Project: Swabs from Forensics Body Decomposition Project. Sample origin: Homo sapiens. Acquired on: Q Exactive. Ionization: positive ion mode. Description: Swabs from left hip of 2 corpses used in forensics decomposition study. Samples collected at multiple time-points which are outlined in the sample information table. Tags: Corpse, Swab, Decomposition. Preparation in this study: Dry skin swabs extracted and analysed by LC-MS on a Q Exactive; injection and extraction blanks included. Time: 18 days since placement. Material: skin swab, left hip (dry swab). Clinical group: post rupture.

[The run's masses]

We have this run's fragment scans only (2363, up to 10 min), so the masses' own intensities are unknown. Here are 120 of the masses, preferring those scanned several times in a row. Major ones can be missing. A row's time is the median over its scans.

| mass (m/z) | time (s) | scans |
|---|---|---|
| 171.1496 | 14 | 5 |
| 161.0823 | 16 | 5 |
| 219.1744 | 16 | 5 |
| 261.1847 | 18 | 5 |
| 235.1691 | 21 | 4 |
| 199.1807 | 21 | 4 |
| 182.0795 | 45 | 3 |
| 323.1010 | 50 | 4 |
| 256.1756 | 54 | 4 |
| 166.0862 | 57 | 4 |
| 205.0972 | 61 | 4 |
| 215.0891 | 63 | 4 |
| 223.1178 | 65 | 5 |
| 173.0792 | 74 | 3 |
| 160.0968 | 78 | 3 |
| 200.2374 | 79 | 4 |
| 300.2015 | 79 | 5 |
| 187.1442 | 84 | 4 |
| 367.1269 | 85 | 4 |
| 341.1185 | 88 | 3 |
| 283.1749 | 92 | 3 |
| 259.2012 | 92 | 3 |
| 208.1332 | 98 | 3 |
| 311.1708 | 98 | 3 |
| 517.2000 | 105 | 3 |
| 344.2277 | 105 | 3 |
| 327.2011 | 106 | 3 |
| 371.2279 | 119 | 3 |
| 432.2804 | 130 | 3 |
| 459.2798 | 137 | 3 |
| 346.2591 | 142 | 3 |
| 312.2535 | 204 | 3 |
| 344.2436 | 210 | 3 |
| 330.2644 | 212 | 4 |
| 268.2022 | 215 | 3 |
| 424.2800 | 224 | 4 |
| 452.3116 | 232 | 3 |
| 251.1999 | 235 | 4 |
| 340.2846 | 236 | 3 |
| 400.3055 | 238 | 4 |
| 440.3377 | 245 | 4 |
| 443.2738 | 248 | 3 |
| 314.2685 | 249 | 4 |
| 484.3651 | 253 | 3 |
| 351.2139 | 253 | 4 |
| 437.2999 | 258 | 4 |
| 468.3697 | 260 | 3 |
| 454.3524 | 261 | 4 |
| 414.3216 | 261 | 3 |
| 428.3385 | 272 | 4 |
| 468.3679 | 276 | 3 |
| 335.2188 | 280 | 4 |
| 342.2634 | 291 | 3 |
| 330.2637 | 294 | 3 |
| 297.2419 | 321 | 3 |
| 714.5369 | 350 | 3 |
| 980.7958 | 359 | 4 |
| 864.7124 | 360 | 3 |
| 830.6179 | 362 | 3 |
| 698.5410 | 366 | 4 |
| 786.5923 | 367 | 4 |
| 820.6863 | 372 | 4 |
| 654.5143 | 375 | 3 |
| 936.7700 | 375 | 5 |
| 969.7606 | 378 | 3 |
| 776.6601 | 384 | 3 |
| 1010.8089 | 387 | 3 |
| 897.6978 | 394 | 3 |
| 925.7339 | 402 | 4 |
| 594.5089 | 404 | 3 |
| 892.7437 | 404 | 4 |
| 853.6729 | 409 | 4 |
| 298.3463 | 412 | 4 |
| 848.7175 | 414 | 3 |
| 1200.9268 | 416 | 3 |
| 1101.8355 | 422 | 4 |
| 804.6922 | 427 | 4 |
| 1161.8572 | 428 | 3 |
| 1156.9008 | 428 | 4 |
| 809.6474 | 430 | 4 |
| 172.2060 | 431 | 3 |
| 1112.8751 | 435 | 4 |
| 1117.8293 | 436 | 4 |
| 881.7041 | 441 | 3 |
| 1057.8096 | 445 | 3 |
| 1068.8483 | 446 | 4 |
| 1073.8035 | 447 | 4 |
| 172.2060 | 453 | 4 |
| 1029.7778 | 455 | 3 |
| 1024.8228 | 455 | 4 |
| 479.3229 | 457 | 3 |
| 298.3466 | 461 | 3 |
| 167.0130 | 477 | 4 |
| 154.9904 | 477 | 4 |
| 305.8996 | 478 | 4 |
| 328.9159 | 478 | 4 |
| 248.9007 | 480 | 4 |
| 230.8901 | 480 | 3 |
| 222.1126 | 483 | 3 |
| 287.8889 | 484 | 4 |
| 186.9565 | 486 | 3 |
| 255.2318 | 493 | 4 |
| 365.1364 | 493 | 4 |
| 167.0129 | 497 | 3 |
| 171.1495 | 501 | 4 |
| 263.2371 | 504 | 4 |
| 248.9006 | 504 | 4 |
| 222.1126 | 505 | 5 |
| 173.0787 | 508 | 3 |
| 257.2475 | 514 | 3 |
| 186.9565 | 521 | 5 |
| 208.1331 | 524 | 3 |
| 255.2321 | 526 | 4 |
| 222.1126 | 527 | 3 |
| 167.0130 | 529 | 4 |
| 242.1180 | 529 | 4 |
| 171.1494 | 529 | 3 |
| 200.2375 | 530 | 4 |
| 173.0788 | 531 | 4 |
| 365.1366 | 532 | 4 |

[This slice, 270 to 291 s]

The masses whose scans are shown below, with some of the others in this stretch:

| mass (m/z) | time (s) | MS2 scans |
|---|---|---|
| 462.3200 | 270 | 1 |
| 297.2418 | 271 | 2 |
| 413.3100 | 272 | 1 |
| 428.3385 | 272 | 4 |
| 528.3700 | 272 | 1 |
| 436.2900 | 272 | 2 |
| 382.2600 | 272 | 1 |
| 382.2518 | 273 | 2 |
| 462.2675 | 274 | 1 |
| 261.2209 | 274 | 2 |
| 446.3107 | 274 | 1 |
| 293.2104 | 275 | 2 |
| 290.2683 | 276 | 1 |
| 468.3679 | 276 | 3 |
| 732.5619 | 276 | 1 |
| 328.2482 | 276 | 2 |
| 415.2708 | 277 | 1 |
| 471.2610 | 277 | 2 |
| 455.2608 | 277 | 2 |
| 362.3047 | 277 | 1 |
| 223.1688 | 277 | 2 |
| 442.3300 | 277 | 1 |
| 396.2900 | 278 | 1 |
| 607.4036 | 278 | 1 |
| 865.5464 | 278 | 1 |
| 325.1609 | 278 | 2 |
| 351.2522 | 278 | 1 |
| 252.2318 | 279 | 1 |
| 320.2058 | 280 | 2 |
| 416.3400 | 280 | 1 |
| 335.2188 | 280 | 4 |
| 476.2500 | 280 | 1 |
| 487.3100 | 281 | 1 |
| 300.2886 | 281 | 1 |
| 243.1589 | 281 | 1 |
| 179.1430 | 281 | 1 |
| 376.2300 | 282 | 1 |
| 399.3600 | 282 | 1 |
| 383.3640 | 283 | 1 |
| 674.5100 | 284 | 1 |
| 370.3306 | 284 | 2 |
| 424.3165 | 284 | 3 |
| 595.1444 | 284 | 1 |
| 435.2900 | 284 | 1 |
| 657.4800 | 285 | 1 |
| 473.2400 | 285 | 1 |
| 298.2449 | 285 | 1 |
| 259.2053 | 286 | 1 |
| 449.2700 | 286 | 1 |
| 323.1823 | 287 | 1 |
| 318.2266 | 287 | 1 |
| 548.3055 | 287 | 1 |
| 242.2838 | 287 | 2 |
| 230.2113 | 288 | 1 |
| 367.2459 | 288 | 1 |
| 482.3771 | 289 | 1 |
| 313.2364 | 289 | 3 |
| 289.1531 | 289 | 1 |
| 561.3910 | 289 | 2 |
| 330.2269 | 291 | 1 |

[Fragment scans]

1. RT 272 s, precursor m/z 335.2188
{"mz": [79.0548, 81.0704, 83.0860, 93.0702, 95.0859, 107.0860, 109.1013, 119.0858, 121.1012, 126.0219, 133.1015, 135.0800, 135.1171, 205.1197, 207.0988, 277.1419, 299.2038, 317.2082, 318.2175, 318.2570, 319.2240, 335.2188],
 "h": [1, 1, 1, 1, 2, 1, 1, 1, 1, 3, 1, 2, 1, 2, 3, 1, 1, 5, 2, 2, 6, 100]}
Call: Ion C18H32NaO4+, likely [M+Na]+ of C18H32O4; structure open.
Possible structures for C18H32O4 [M+Na]+ (probability): CCCCCC1OC1CC1OC1CCCCCCCC(=O)O, p=0.09; something else, p=0.91
Fragment ions: 79.0548 = C6H7+; 81.0704 = C6H9+; 83.0860 = C6H11+; 93.0702 = C7H9+; 95.0859 = C7H11+; 107.0860 = C8H11+; 109.1013 = C8H13+; 119.0858 = C9H11+; 121.1012 = C9H13+; 135.0800 = C9H11O+; 135.1171 = C10H15+; 205.1197 = C11H18NaO2+; 207.0988 = C10H16NaO3+; 277.1419 = C14H22NaO4+ (loss of C4H10); 317.2082 = C18H30NaO3+ (loss of H2O); 335.2188 = precursor

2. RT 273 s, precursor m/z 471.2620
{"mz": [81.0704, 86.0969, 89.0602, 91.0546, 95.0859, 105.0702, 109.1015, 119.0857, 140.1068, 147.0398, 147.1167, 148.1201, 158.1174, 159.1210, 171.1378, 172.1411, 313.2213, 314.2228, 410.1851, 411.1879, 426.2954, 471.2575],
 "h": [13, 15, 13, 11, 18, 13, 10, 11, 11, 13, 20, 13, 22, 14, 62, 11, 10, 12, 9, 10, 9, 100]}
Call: Small ions: 147.1167 C11H15+, 119.0857 C9H11+, 109.1015 C8H13+, 105.0702 C8H9+, 95.0859 C7H11+, 91.0546 C7H7+, 89.0602 C4H9O2+, 86.0969 C5H12N+, 81.0704 C6H9+. Formula: undetermined. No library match.

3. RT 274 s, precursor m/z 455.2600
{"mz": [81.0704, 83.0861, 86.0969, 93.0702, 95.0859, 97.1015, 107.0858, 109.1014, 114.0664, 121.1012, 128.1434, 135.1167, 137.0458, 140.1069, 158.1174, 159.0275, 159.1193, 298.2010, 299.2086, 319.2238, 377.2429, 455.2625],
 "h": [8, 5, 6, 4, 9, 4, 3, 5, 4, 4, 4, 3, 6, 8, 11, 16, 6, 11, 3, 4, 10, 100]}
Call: Small ions: 135.1167 C10H15+, 128.1434 C8H18N+, 121.1012 C9H13+, 114.0664 C4H8N3O+, 109.1014 C8H13+, 107.0858 C8H11+, 97.1015 C7H13+, 95.0859 C7H11+, 93.0702 C7H9+, 86.0969 C5H12N+, 83.0861 C6H11+, 81.0704 C6H9+. Formula: undetermined. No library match.

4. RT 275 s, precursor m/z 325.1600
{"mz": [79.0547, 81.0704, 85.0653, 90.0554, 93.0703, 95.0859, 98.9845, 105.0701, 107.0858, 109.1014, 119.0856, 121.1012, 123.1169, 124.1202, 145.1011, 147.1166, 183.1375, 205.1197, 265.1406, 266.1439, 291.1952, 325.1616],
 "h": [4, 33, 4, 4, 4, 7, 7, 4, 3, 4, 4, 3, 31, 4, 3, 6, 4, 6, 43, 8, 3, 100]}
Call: Ion C15H26NaO6+, likely [M+Na]+ of C15H26O6; structure open.
Possible structures for C15H26O6 [M+Na]+ (probability): (3,6-diacetyloxy-2,4-dimethylheptyl) acetate, CC(=O)OCC(C)C(OC(C)=O)C(C)CC(C)OC(C)=O, p=0.05; [(3R,4S,6R)-4,6-diacetyloxy-7-methyloctan-3-yl] acetate, CCC(OC(C)=O)C(CC(OC(C)=O)C(C)C)OC(C)=O, p=0.04; CCCCCC(OC(C)=O)C(CCOC(C)=O)OC(C)=O (in silico), p=0.03; something else, p=0.88
Fragment ions: 79.0547 = C6H7+; 81.0704 = C6H9+; 85.0653 = C5H9O+; 93.0703 = C7H9+; 95.0859 = C7H11+; 105.0701 = C8H9+; 107.0858 = C8H11+; 109.1014 = C8H13+; 119.0856 = C9H11+; 121.1012 = C9H13+; 123.1169 = C9H15+; 145.1011 = C11H13+; 147.1166 = C11H15+; 183.1375 = C11H19O2+; 205.1197 = C11H18NaO2+; 265.1406 = C13H22NaO4+ (loss of C2H4O2); 325.1616 = precursor

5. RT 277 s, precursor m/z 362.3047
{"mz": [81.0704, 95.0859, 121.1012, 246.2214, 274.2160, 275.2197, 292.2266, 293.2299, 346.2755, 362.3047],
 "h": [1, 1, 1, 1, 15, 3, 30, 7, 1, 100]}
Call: Best ion formula, uncertain: C23H40NO2+.
Fragment ions: 274.2160 = C18H28NO+ (loss of C5H12O); 292.2266 = C18H30NO2+ (loss of C5H10); 362.3047 = precursor

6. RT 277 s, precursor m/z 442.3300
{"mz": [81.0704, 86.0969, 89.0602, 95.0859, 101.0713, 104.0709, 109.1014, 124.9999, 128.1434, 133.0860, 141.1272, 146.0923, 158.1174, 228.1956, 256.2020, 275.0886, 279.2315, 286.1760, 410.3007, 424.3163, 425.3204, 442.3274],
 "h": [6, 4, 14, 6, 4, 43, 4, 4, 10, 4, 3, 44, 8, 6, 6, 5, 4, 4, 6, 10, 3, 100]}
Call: Small ions: 146.0923 C5H12N3O2+, 128.1434 C8H18N+, 109.1014 C8H13+, 104.0709 C4H10NO2+, 101.0713 C4H9N2O+, 95.0859 C7H11+, 89.0602 C4H9O2+, 86.0969 C5H12N+, 81.0704 C6H9+. Formula: undetermined. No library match.

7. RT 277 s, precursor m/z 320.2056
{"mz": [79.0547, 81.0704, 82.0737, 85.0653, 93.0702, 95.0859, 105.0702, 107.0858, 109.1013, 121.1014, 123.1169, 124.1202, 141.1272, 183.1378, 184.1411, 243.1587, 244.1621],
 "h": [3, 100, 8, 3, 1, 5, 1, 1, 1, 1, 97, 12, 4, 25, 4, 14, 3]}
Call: Comes out with scan 4, and the two masses fit one molecule, C15H26O6, as [M+Na]+ there and [M+NH4]+ here. So this ion is probably C15H30NO6+.
Possible structures for C15H26O6 [M+NH4]+ (probability): 2,2-bis(acetyloxymethyl)heptyl acetate, CCCCCC(COC(C)=O)(COC(C)=O)COC(C)=O, p=0.32; (6,7-diacetyloxy-5-ethylheptyl) acetate, CCC(CCCCOC(C)=O)C(COC(C)=O)OC(C)=O, p=0.04; CCCCCCC(OC(C)=O)C(COC(C)=O)OC(C)=O (in silico), p=0.04; something else, p=0.60
Fragment ions: 81.0704 = C6H9+; 95.0859 = C7H11+; 123.1169 = C9H15+; 141.1272 = C9H17O+; 183.1378 = C11H19O2+; 243.1587 = C13H23O4+ (loss of C2H7NO2)

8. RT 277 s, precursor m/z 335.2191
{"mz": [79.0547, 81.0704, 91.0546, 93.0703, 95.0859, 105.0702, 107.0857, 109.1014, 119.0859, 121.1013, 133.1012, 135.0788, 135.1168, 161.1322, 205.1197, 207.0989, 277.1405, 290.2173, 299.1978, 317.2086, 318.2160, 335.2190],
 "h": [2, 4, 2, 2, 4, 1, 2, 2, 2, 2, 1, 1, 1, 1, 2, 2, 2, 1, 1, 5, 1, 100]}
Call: Losses from the precursor: H2O to 317.2086, 2 H2O to 299.1978. Small ions: 135.1168 C10H15+, 121.1013 C9H13+, 119.0859 C9H11+, 109.1014 C8H13+, 107.0857 C8H11+, 105.0702 C8H9+, 95.0859 C7H11+, 93.0703 C7H9+, 91.0546 C7H7+, 81.0704 C6H9+, 79.0547 C6H7+. Formula: undetermined. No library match.

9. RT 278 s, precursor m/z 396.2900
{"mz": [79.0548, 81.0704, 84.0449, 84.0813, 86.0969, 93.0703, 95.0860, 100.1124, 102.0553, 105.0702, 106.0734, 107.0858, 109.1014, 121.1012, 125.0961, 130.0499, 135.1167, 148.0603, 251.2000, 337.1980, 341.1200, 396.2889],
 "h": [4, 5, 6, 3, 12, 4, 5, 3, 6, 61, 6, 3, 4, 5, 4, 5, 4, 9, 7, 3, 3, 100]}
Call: Tentative formulas, best first: C26H38NO2+ 0.54. Assuming C26H38NO2+: assigned ions: 251.2000 C16H27O2+, 135.1167 C10H15+, 125.0961 C8H13O+, 121.1012 C9H13+, 109.1014 C8H13+, 107.0858 C8H11+, 105.0702 C8H9+, 102.0553 C4H8NO2+, 100.1124 C6H14N+, 95.0860 C7H11+, 93.0703 C7H9+, 86.0969 C5H12N+, 84.0813 C5H10N+, 84.0449 C4H6NO+, 81.0704 C6H9+, 79.0548 C6H7+. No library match.

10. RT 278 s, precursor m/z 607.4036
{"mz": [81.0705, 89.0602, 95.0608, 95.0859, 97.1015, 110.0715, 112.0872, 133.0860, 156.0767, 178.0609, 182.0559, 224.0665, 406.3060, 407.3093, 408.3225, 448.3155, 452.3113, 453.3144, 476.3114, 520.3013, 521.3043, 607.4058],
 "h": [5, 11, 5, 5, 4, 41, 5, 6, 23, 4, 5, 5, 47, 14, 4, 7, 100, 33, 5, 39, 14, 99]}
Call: Small ions: 156.0767 C6H10N3O2+, 110.0715 C5H8N3+, 95.0859 C7H11+, 95.0608 C5H7N2+, 89.0602 C4H9O2+, 81.0705 C6H9+. Formula: undetermined. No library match.

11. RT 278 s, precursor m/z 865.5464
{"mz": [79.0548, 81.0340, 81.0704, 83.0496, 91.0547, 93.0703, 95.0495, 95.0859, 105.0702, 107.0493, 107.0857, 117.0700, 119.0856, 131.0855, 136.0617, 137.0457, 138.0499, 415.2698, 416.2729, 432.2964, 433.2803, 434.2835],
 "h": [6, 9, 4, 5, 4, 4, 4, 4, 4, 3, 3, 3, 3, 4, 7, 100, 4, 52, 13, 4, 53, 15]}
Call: Small ions: 81.0340 C5H5O+, 79.0548 C6H7+. Formula: undetermined. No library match.

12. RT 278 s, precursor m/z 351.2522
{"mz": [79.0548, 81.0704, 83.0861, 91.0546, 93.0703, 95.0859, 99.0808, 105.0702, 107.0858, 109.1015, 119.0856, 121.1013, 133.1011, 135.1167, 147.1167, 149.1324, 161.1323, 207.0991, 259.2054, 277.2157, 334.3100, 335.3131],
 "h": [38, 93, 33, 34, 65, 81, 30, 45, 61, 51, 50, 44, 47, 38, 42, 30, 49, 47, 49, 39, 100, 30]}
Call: Small ions: 161.1323 C12H17+, 149.1324 C11H17+, 147.1167 C11H15+, 135.1167 C10H15+, 121.1013 C9H13+, 119.0856 C9H11+, 109.1015 C8H13+, 107.0858 C8H11+, 105.0702 C8H9+, 99.0808 C6H11O+, 95.0859 C7H11+, 93.0703 C7H9+, 91.0546 C7H7+, 83.0861 C6H11+, 81.0704 C6H9+, 79.0548 C6H7+. Formula: undetermined. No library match.

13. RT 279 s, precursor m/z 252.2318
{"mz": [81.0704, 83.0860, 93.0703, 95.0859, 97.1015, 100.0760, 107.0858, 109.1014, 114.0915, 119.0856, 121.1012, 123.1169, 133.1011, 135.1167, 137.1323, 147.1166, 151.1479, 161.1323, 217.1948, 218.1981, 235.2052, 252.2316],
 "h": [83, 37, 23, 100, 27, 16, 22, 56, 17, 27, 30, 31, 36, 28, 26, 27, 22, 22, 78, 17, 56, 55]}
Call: Tentatively the lipid FA 16:2 amide (C16H29NO, [M+H]+).
Fragment ions: 81.0704 = C6H9+; 83.0860 = C6H11+; 93.0703 = C7H9+; 95.0859 = C7H11+; 97.1015 = C7H13+; 100.0760 = C5H10NO+; 107.0858 = C8H11+; 109.1014 = C8H13+; 114.0915 = C6H12NO+; 119.0856 = C9H11+; 121.1012 = C9H13+; 123.1169 = C9H15+; 135.1167 = C10H15+; 137.1323 = C10H17+; 151.1479 = C11H19+; 217.1948 = C16H25+ (loss of H2O + NH3); 235.2052 = C16H27O+ (loss of NH3); 252.2316 = precursor

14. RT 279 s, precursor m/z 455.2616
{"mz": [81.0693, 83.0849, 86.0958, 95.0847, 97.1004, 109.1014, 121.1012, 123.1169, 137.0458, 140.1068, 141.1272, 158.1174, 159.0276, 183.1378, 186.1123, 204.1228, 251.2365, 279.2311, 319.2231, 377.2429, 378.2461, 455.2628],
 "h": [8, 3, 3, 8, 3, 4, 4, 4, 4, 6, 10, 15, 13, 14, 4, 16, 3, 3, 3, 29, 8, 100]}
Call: Losses from the precursor: C6H8O6 to 279.2311. Small ions: 123.1169 C9H15+, 121.1012 C9H13+, 109.1014 C8H13+, 86.0958 C5H12N+, 83.0849 C6H11+, 81.0693 C6H9+. Formula: undetermined. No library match.

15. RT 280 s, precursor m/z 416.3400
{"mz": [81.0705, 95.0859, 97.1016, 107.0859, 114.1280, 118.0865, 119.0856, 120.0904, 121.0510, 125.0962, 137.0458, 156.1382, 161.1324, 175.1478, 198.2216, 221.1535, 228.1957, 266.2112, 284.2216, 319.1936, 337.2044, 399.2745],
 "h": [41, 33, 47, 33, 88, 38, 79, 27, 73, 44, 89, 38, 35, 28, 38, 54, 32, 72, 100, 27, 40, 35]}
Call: Small ions: 161.1324 C12H17+, 121.0510 C5H5N4+, 119.0856 C9H11+, 118.0865 C5H12NO2+, 114.1280 C7H16N+, 107.0859 C8H11+, 97.1016 C7H13+, 95.0859 C7H11+, 81.0705 C6H9+. Formula: undetermined. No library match.

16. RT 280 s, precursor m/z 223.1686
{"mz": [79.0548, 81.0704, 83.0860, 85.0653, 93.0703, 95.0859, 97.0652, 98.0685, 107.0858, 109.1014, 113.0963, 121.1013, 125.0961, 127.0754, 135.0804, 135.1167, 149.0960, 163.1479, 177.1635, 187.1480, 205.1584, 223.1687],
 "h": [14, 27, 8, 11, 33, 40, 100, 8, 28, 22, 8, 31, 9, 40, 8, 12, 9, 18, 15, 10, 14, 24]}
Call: The ion is C14H23O2+.
Fragment ions: 79.0548 = C6H7+; 81.0704 = C6H9+; 83.0860 = C6H11+; 85.0653 = C5H9O+; 93.0703 = C7H9+; 95.0859 = C7H11+; 97.0652 = C6H9O+; 107.0858 = C8H11+; 109.1014 = C8H13+; 113.0963 = C7H13O+; 121.1013 = C9H13+; 125.0961 = C8H13O+ (loss of C6H10O); 127.0754 = C7H11O2+ (loss of C7H12); 135.0804 = C9H11O+ (loss of C5H12O); 135.1167 = C10H15+ (loss of C4H8O2); 149.0960 = C10H13O+ (loss of C4H10O); 163.1479 = C12H19+ (loss of C2H4O2); 177.1635 = C13H21+ (loss of CH2O2); 187.1480 = C14H19+ (loss of 2 H2O); 205.1584 = C14H21O+ (loss of H2O); 223.1687 = precursor

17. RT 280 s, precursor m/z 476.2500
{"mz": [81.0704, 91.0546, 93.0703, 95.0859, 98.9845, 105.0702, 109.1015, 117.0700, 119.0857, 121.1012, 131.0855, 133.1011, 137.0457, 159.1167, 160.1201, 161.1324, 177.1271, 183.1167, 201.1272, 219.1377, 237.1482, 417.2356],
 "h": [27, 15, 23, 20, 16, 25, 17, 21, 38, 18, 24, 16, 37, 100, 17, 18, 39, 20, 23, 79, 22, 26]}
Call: The ion is C22H38NO10+.
Fragment ions: 81.0704 = C6H9+; 91.0546 = C7H7+; 93.0703 = C7H9+; 95.0859 = C7H11+; 105.0702 = C8H9+; 109.1015 = C8H13+; 117.0700 = C9H9+; 119.0857 = C9H11+; 121.1012 = C9H13+; 131.0855 = C10H11+; 159.1167 = C12H15+; 161.1324 = C12H17+; 177.1271 = C12H17O+; 183.1167 = C14H15+; 201.1272 = C14H17O+; 219.1377 = C14H19O2+; 237.1482 = C14H21O3+; 417.2356 = C20H35NO8+•

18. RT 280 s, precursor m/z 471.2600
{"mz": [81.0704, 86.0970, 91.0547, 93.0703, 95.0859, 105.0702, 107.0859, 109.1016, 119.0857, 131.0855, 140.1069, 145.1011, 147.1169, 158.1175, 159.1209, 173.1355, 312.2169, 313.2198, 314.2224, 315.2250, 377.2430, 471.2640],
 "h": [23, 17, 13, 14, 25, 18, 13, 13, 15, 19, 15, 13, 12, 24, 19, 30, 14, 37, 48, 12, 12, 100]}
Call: Small ions: 147.1169 C11H15+, 145.1011 C11H13+, 131.0855 C10H11+, 119.0857 C9H11+, 109.1016 C8H13+, 107.0859 C8H11+, 105.0702 C8H9+, 95.0859 C7H11+, 93.0703 C7H9+, 91.0547 C7H7+, 86.0970 C5H12N+, 81.0704 C6H9+. Formula: undetermined. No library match.

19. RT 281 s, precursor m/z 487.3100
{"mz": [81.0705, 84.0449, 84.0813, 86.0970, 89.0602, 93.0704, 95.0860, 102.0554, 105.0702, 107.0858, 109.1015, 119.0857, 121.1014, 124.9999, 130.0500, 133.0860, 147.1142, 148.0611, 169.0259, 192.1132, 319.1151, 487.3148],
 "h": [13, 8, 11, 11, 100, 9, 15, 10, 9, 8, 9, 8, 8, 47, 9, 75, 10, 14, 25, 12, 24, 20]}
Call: Small ions: 130.0500 C5H8NO3+, 121.1014 C9H13+, 119.0857 C9H11+, 109.1015 C8H13+, 107.0858 C8H11+, 105.0702 C8H9+, 102.0554 C4H8NO2+, 95.0860 C7H11+, 93.0704 C7H9+, 89.0602 C4H9O2+, 86.0970 C5H12N+, 84.0813 C5H10N+, 84.0449 C4H6NO+, 81.0705 C6H9+. Formula: undetermined. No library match.

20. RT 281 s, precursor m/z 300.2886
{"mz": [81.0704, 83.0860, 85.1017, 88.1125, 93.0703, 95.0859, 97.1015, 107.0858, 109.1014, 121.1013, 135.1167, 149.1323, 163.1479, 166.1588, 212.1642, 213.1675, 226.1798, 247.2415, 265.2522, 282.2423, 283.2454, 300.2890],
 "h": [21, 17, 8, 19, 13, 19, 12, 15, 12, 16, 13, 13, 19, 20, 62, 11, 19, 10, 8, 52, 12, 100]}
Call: Best ion formula, uncertain: C18H38NO2+.
Fragment ions: 81.0704 = C6H9+; 83.0860 = C6H11+; 85.1017 = C6H13+; 88.1125 = C5H14N+; 93.0703 = C7H9+; 95.0859 = C7H11+; 97.1015 = C7H13+; 107.0858 = C8H11+; 109.1014 = C8H13+; 121.1013 = C9H13+; 135.1167 = C10H15+; 149.1323 = C11H17+; 163.1479 = C12H19+; 247.2415 = C18H31+ (loss of 2 H2O + NH3); 265.2522 = C18H33O+ (loss of H2O + NH3); 300.2890 = precursor

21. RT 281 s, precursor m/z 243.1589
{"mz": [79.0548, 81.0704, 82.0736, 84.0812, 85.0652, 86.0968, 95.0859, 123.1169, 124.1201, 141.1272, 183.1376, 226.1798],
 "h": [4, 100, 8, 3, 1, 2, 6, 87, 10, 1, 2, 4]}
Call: Ion C13H23O4+, likely [M+H]+ of C13H22O4; structure open.
Fragment ions: 79.0548 = C6H7+; 81.0704 = C6H9+; 95.0859 = C7H11+; 123.1169 = C9H15+

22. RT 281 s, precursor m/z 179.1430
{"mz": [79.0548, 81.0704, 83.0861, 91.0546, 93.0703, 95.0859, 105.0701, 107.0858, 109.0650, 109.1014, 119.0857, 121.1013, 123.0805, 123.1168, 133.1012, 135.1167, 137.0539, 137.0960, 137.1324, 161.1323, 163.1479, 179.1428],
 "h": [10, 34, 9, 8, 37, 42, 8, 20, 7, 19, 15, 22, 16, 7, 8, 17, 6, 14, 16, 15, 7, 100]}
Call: The ion is C12H19O+.
Fragment ions: 79.0548 = C6H7+; 81.0704 = C6H9+ (loss of C6H10O); 83.0861 = C6H11+ (loss of C6H8O); 91.0546 = C7H7+ (loss of C5H12O); 93.0703 = C7H9+ (loss of C5H10O); 95.0859 = C7H11+ (loss of C5H8O); 105.0701 = C8H9+ (loss of C4H10O); 107.0858 = C8H11+ (loss of C4H8O); 109.0650 = C7H9O+ (loss of C5H10); 109.1014 = C8H13+ (loss of C4H6O); 119.0857 = C9H11+ (loss of C3H8O); 121.1013 = C9H13+ (loss of C3H6O); 123.0805 = C8H11O+ (loss of C4H8); 123.1168 = C9H15+ (loss of C3H4O); 135.1167 = C10H15+ (loss of C2H4O); 137.0960 = C9H13O+ (loss of C3H6); 137.1324 = C10H17+ (loss of C2H2O); 161.1323 = C12H17+ (loss of H2O); 179.1428 = precursor

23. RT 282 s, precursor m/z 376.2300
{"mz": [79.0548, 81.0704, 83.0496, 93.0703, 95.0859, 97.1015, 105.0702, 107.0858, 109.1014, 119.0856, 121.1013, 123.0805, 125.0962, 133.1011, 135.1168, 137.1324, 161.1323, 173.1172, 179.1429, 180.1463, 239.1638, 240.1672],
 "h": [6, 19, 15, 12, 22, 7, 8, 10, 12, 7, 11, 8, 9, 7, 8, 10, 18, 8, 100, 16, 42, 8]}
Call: Ion C18H34NO7+, likely [M+NH4]+ of C18H30O7; structure open.
Fragment ions: 79.0548 = C6H7+; 81.0704 = C6H9+; 83.0496 = C5H7O+; 93.0703 = C7H9+; 95.0859 = C7H11+; 97.1015 = C7H13+; 105.0702 = C8H9+; 107.0858 = C8H11+; 109.1014 = C8H13+; 119.0856 = C9H11+; 121.1013 = C9H13+; 123.0805 = C8H11O+; 125.0962 = C8H13O+; 135.1168 = C10H15+; 137.1324 = C10H17+; 161.1323 = C12H17+; 173.1172 = C9H17O3+; 179.1429 = C12H19O+; 239.1638 = C14H23O3+

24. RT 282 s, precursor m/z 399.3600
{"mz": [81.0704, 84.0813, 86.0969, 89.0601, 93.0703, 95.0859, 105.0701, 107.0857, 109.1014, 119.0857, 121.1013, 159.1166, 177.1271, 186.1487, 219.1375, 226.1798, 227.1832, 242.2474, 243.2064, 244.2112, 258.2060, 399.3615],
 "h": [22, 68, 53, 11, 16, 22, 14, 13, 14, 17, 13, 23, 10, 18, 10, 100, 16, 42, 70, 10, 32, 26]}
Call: Small ions: 159.1166 C12H15+, 121.1013 C9H13+, 119.0857 C9H11+, 109.1014 C8H13+, 107.0857 C8H11+, 105.0701 C8H9+, 95.0859 C7H11+, 93.0703 C7H9+, 89.0601 C4H9O2+, 86.0969 C5H12N+, 84.0813 C5H10N+, 81.0704 C6H9+. Formula: undetermined. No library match.

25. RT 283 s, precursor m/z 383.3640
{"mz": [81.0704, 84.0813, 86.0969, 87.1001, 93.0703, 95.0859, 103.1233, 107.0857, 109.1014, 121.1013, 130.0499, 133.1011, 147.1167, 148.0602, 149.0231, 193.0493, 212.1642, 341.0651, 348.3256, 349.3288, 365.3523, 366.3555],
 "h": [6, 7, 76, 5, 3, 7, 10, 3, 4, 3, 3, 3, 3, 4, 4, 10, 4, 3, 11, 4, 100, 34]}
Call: Ion C23H47N2O2+, likely [M+H]+ of C23H46N2O2; structure open. Class: Fatty Acyls.
Fragment ions: 81.0704 = C6H9+; 84.0813 = C5H10N+; 86.0969 = C5H12N+; 95.0859 = C7H11+; 103.1233 = C5H15N2+; 348.3256 = C23H42NO+ (loss of H2O + NH3); 365.3523 = C23H45N2O+ (loss of H2O)

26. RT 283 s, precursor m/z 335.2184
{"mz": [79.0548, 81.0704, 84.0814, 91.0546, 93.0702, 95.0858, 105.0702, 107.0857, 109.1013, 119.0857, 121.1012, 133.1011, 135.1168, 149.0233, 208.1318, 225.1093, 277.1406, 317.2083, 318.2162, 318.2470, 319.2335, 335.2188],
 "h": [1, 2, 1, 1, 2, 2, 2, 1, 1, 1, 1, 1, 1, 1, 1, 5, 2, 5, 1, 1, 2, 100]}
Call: Losses from the precursor: H2O to 317.2083. Tentative formulas, best first: C15H31N2O6+ 0.65. The first would be C15H30N2O6 as [M+H]+. Assuming C15H31N2O6+: peaks explained: 317.2083 C15H29N2O5+, 277.1406 C11H21N2O6+, 225.1093 C7H17N2O6+, 149.0233 C8H5O3+, 135.1168 C10H15+, 121.1012 C9H13+, 119.0857 C9H11+, 109.1013 C8H13+, 107.0857 C8H11+, 105.0702 C8H9+, 95.0858 C7H11+, 93.0702 C7H9+, 91.0546 C7H7+, 84.0814 C5H10N+, 81.0704 C6H9+, 79.0548 C6H7+. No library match.

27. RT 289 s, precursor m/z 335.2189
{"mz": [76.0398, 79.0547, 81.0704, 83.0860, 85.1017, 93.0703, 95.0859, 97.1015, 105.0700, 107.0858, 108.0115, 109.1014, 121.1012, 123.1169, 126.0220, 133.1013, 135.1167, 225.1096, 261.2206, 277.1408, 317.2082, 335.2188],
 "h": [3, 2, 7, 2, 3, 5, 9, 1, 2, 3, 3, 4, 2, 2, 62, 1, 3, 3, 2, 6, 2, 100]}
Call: Ion C18H32NaO4+, likely [M+Na]+ of C18H32O4; structure open.

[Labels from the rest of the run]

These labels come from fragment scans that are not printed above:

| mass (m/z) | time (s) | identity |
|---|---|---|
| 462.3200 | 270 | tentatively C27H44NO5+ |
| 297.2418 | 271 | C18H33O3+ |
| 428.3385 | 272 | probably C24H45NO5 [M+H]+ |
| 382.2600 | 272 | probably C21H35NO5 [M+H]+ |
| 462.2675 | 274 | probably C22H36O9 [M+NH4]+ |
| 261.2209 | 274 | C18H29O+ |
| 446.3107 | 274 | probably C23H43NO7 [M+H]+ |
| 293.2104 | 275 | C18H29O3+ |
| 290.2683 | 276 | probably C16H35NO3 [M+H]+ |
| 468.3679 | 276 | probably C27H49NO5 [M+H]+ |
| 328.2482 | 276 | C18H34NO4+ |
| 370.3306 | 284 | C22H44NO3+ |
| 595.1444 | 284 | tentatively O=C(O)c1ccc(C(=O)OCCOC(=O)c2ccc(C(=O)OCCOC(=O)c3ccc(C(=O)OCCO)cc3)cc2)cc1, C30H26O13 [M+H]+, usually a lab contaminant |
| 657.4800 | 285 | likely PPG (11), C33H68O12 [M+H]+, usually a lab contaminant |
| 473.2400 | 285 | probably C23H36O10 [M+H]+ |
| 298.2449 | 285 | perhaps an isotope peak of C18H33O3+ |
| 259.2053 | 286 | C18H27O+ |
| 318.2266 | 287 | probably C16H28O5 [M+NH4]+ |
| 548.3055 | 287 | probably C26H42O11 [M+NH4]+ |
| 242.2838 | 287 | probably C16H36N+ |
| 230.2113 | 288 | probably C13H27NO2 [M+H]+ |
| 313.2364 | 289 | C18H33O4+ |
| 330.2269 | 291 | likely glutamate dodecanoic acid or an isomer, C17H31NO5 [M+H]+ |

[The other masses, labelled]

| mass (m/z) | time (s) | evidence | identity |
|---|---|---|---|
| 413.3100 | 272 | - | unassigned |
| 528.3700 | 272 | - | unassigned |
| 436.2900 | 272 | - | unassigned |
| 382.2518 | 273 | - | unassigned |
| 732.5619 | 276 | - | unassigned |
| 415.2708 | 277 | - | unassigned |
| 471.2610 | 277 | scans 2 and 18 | unassigned |
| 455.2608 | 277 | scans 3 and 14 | unassigned |
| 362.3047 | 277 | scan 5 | tentatively C23H40NO2+ |
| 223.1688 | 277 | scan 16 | C14H23O2+ |
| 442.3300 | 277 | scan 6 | unassigned |
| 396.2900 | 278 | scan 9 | unassigned |
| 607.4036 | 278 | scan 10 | unassigned |
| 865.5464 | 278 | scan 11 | unassigned |
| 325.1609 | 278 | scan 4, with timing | probably [M+Na]+ of the molecule that gives 320.2058 (C15H26O6) |
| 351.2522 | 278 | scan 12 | unassigned |
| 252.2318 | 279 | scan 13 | tentatively FA 16:2 amide, C16H29NO [M+H]+ |
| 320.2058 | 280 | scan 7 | probably C15H26O6 [M+NH4]+ |
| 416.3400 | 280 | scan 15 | unassigned |
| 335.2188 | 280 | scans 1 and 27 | probably C18H32O4 [M+Na]+ |
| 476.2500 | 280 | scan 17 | C22H38NO10+ |
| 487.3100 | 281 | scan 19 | unassigned |
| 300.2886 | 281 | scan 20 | tentatively C18H38NO2+ |
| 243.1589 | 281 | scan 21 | probably C13H22O4 [M+H]+ |
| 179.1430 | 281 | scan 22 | C12H19O+ |
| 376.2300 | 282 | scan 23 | probably C18H30O7 [M+NH4]+ |
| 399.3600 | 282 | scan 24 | unassigned |
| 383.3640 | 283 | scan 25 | probably C23H46N2O2 [M+H]+ |
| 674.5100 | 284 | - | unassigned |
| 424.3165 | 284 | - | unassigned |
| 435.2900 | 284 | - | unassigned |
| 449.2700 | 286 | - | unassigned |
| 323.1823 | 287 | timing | probably [M+Na]+ of the molecule that gives 318.2266 (C16H28O5) |
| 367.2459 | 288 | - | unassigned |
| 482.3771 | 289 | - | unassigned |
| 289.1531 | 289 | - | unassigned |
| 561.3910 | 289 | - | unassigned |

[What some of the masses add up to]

- At 280 s, 2 masses probably come from one molecule, C15H26O6: 320.2058 [M+NH4]+ and 325.1609 [M+Na]+.
- At 287 s, 2 masses probably come from one molecule, C16H28O5: 318.2266 [M+NH4]+ and 323.1823 [M+Na]+.